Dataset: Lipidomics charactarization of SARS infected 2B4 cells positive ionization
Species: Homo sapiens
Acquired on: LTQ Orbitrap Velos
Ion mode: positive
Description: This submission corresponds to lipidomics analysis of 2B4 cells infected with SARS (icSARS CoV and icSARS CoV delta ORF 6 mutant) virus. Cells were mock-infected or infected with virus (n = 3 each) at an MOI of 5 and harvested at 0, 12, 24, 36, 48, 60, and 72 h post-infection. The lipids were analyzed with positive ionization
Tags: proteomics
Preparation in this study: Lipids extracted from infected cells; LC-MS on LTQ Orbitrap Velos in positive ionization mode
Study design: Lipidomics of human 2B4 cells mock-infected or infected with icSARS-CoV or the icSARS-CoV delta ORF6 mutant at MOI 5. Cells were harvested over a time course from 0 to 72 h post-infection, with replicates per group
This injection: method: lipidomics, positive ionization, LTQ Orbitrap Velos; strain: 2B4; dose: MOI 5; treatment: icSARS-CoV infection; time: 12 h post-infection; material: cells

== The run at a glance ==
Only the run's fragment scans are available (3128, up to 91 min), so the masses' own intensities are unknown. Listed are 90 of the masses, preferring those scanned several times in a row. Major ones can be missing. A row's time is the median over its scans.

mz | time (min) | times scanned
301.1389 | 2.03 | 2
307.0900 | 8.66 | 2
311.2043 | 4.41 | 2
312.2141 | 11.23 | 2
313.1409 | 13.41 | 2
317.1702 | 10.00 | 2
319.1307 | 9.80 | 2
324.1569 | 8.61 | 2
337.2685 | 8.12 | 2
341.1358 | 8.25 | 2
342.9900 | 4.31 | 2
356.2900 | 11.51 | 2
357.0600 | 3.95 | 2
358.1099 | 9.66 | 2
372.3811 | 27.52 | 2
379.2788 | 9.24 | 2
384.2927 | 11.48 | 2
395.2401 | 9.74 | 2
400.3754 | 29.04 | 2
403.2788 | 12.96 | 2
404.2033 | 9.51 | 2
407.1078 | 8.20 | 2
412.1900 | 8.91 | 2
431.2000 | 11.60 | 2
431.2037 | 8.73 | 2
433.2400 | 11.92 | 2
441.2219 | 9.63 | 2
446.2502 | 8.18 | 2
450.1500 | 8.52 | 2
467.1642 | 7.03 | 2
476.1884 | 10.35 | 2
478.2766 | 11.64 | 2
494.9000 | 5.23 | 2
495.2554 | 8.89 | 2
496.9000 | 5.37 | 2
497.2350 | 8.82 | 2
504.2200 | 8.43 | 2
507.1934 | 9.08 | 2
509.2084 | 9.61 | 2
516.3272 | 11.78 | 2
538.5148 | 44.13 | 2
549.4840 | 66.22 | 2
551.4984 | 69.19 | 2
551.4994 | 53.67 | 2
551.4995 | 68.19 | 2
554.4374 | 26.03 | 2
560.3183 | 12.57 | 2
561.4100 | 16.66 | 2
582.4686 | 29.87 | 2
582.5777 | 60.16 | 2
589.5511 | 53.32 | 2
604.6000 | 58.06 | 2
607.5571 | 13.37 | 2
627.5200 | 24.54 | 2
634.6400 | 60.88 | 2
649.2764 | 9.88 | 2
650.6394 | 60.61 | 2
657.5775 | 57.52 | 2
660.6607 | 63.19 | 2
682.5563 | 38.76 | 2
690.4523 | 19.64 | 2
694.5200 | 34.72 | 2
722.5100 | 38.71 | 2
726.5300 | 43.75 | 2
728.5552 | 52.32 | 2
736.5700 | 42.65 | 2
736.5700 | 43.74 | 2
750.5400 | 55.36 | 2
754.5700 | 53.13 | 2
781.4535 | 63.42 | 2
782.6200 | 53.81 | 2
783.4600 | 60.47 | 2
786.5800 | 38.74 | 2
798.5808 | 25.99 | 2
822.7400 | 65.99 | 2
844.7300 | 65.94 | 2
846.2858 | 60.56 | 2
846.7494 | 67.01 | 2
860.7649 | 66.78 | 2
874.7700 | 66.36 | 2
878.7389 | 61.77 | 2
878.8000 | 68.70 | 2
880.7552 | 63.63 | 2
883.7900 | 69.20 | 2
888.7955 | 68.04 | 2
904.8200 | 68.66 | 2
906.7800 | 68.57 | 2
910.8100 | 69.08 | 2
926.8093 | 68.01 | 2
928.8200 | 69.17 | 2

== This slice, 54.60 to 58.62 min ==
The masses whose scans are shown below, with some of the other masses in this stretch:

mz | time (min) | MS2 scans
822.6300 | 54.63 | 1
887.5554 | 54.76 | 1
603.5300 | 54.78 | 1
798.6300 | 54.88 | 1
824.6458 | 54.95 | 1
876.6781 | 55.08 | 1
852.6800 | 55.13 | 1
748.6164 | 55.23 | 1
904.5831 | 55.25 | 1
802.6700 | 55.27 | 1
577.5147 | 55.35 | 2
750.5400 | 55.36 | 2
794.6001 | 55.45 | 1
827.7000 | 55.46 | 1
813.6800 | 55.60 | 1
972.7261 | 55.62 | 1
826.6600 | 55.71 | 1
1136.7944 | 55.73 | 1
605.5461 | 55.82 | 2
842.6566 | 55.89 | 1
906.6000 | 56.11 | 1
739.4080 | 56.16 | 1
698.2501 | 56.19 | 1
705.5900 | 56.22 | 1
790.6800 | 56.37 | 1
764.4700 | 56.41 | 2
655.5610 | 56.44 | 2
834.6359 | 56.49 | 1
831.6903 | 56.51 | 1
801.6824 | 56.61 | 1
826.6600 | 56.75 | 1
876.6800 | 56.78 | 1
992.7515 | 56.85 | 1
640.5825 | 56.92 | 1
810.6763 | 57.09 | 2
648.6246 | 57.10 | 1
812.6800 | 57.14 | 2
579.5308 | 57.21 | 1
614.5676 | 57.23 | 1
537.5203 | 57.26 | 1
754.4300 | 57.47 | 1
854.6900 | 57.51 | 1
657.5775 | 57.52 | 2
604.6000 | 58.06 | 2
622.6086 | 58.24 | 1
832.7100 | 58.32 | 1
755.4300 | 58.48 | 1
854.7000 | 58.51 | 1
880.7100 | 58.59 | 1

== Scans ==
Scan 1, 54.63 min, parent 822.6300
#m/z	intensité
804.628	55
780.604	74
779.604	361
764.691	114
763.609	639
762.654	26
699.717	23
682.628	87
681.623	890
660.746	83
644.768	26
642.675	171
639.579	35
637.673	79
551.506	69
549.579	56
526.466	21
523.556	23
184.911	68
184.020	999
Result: Ion formula probably C48H89NO7P+. This scan alone may not settle the call. Some main peaks are unassigned, so the spectrum may be mixed.

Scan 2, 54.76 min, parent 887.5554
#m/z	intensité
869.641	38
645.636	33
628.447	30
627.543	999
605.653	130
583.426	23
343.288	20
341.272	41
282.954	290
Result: A weak lead: PI 38:4, C47H83O13P, [M+H]+. This scan alone may not settle the call. (p = 0.69)

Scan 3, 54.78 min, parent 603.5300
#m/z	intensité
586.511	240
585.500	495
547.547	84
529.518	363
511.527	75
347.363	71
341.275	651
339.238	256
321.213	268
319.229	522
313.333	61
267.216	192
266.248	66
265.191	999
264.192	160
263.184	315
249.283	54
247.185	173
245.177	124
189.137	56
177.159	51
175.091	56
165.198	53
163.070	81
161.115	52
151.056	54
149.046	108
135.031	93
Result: Ion formula probably C39H71O4+.

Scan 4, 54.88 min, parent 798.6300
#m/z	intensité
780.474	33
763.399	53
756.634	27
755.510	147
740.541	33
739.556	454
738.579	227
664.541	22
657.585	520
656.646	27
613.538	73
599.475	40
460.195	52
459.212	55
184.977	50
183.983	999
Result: Ion formula probably C46H89NO7P+. This scan alone may not settle the call.

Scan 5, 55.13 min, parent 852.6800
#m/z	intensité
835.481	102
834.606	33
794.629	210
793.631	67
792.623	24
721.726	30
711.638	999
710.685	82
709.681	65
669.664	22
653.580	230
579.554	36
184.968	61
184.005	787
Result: Ion formula probably C50H95NO7P+. This scan alone may not settle the call. (p = 0.63).
Fragment ions:
  653.580 C44H77O3+
  709.681 C49H89O2+
  711.638 C44H88O4P+

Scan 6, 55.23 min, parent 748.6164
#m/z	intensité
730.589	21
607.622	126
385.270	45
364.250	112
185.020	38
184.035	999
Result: Ion formula probably C42H87NO7P+. This scan alone may not settle the call. Some main peaks are unassigned, so the spectrum may be mixed.

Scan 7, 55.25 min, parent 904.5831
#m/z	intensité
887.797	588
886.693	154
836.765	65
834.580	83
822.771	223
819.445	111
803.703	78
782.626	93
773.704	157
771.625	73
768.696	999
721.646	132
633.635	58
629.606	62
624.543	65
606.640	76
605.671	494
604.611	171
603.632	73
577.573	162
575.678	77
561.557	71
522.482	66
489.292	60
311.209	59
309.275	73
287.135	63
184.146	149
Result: Ion formula probably C47H87NO13P+. This scan alone may not settle the call. Some main peaks are unassigned, so the spectrum may be mixed.

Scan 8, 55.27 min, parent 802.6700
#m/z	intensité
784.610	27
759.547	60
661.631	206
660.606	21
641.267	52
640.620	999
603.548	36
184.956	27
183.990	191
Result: Probably HexCer 40:0;O3, C46H91NO9, as [M+H]+. This scan alone may not settle the call. (p = 0.78).
Fragment ions:
  640.620 C40H82NO4+

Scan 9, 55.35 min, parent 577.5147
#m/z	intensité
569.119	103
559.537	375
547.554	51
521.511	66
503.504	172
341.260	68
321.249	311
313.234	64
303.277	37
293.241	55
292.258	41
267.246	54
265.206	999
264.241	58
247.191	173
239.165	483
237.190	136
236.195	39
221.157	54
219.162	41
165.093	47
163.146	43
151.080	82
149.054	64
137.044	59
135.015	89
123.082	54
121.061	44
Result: Composition C37H69O4+; not identified further. This scan alone may not settle the call.

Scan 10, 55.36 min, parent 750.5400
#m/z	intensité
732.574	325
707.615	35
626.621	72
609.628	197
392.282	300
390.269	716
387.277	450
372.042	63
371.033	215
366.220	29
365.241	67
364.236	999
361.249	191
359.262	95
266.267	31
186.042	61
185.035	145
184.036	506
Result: Ion formula probably C43H77NO7P+. (p = 0.81). Class: Glycerophospholipids. This scan alone may not settle the call.
Fragment ions:
  184.036 C4H11NO5P+
  185.035 C8H10O3P+
  361.249 C19H38O4P+

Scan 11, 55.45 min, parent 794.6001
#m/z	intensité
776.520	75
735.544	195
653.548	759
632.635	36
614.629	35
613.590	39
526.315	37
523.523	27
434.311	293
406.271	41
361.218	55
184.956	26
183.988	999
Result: Ion formula probably C46H85NO7P+. This scan alone may not settle the call.

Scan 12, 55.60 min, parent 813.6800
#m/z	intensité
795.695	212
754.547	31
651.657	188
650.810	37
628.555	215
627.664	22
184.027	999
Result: Ion formula probably C47H94N2O6P+. This scan alone may not settle the call. (p = 0.68).
Fragment ions:
  184.027 C8H9O3P+•

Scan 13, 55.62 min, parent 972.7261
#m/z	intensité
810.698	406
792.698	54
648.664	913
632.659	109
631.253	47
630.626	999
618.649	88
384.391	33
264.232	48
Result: Ion formula probably C54H102NO13+. This scan alone may not settle the call.

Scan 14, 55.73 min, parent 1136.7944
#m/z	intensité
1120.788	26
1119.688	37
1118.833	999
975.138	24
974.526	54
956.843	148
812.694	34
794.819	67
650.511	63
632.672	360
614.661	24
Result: Ion formula probably C60H114NO18+. This scan alone may not settle the call. Some main peaks are unassigned, so the spectrum may be mixed.

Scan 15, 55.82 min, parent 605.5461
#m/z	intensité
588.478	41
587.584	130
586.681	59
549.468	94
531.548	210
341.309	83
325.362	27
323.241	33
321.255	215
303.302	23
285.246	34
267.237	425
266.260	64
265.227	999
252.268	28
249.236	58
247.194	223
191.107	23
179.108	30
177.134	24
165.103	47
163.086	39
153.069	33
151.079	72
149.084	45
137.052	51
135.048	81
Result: Composition C39H73O4+; not identified further. This scan alone may not settle the call.

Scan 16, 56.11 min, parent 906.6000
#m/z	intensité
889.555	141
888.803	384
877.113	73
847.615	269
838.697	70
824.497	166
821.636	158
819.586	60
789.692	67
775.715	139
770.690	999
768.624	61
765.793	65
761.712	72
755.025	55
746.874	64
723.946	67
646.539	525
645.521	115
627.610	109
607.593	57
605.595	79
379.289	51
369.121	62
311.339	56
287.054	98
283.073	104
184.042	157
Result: Ion formula probably C47H89NO13P+. Some main peaks are unassigned, so the spectrum may be mixed.

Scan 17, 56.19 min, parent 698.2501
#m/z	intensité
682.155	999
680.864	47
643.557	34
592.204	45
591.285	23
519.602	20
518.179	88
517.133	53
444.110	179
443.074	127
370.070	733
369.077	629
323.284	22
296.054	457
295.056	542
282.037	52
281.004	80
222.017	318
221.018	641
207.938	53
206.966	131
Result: Likely siloxane background ion. This scan alone may not settle the call. (p = 0.93)

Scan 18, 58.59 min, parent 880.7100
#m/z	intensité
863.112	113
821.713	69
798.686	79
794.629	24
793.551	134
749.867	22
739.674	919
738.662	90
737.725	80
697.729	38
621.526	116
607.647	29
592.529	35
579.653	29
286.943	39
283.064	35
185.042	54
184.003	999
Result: Ion formula probably C52H99NO7P+. This scan alone may not settle the call.

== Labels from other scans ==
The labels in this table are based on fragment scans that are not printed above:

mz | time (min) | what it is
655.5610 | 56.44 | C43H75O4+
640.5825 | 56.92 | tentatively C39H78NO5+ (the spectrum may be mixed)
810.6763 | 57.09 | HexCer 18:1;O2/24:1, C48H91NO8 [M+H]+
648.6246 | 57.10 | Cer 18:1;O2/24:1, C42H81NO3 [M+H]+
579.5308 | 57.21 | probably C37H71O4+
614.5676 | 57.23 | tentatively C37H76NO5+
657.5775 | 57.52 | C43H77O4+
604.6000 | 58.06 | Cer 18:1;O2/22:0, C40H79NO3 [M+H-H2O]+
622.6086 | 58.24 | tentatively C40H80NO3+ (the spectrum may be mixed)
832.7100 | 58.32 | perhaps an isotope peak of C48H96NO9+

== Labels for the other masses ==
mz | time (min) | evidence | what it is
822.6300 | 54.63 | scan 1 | tentatively C48H89NO7P+ (the spectrum may be mixed)
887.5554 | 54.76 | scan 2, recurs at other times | tentatively PI 38:4, C47H83O13P [M+H]+ (perhaps background, or a peak's tail)
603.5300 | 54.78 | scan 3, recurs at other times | tentatively C39H71O4+ (perhaps background, or a peak's tail)
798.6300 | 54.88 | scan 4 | tentatively C46H89NO7P+
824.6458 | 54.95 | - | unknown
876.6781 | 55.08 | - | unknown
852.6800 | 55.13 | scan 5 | tentatively C50H95NO7P+
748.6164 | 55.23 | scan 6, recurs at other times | tentatively C42H87NO7P+ (the spectrum may be mixed) (perhaps background, or a peak's tail)
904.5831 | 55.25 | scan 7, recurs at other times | tentatively C47H87NO13P+ (the spectrum may be mixed) (perhaps background, or a peak's tail)
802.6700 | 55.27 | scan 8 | likely HexCer 40:0;O3, C46H91NO9 [M+H]+
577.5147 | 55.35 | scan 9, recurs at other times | probably C37H69O4+ (perhaps background, or a peak's tail)
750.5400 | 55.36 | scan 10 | tentatively C43H77NO7P+
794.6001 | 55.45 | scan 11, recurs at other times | tentatively C46H85NO7P+ (perhaps background, or a peak's tail)
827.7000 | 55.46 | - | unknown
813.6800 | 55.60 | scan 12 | tentatively C47H94N2O6P+
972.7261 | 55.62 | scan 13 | tentatively C54H102NO13+
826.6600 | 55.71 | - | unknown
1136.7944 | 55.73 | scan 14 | tentatively C60H114NO18+ (the spectrum may be mixed)
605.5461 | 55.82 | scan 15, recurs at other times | probably C39H73O4+ (perhaps background, or a peak's tail)
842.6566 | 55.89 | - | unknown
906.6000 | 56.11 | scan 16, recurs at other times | tentatively C47H89NO13P+ (the spectrum may be mixed) (perhaps background, or a peak's tail)
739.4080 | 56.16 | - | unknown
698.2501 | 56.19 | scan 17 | probably a siloxane background ion
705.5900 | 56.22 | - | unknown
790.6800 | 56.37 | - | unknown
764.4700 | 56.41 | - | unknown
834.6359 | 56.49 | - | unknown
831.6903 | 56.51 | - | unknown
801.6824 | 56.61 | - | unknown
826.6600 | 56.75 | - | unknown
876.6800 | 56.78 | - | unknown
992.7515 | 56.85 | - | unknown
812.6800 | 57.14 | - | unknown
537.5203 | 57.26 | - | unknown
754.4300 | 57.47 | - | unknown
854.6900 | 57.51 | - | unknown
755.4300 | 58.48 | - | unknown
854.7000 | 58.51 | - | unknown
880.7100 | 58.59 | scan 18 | tentatively C52H99NO7P+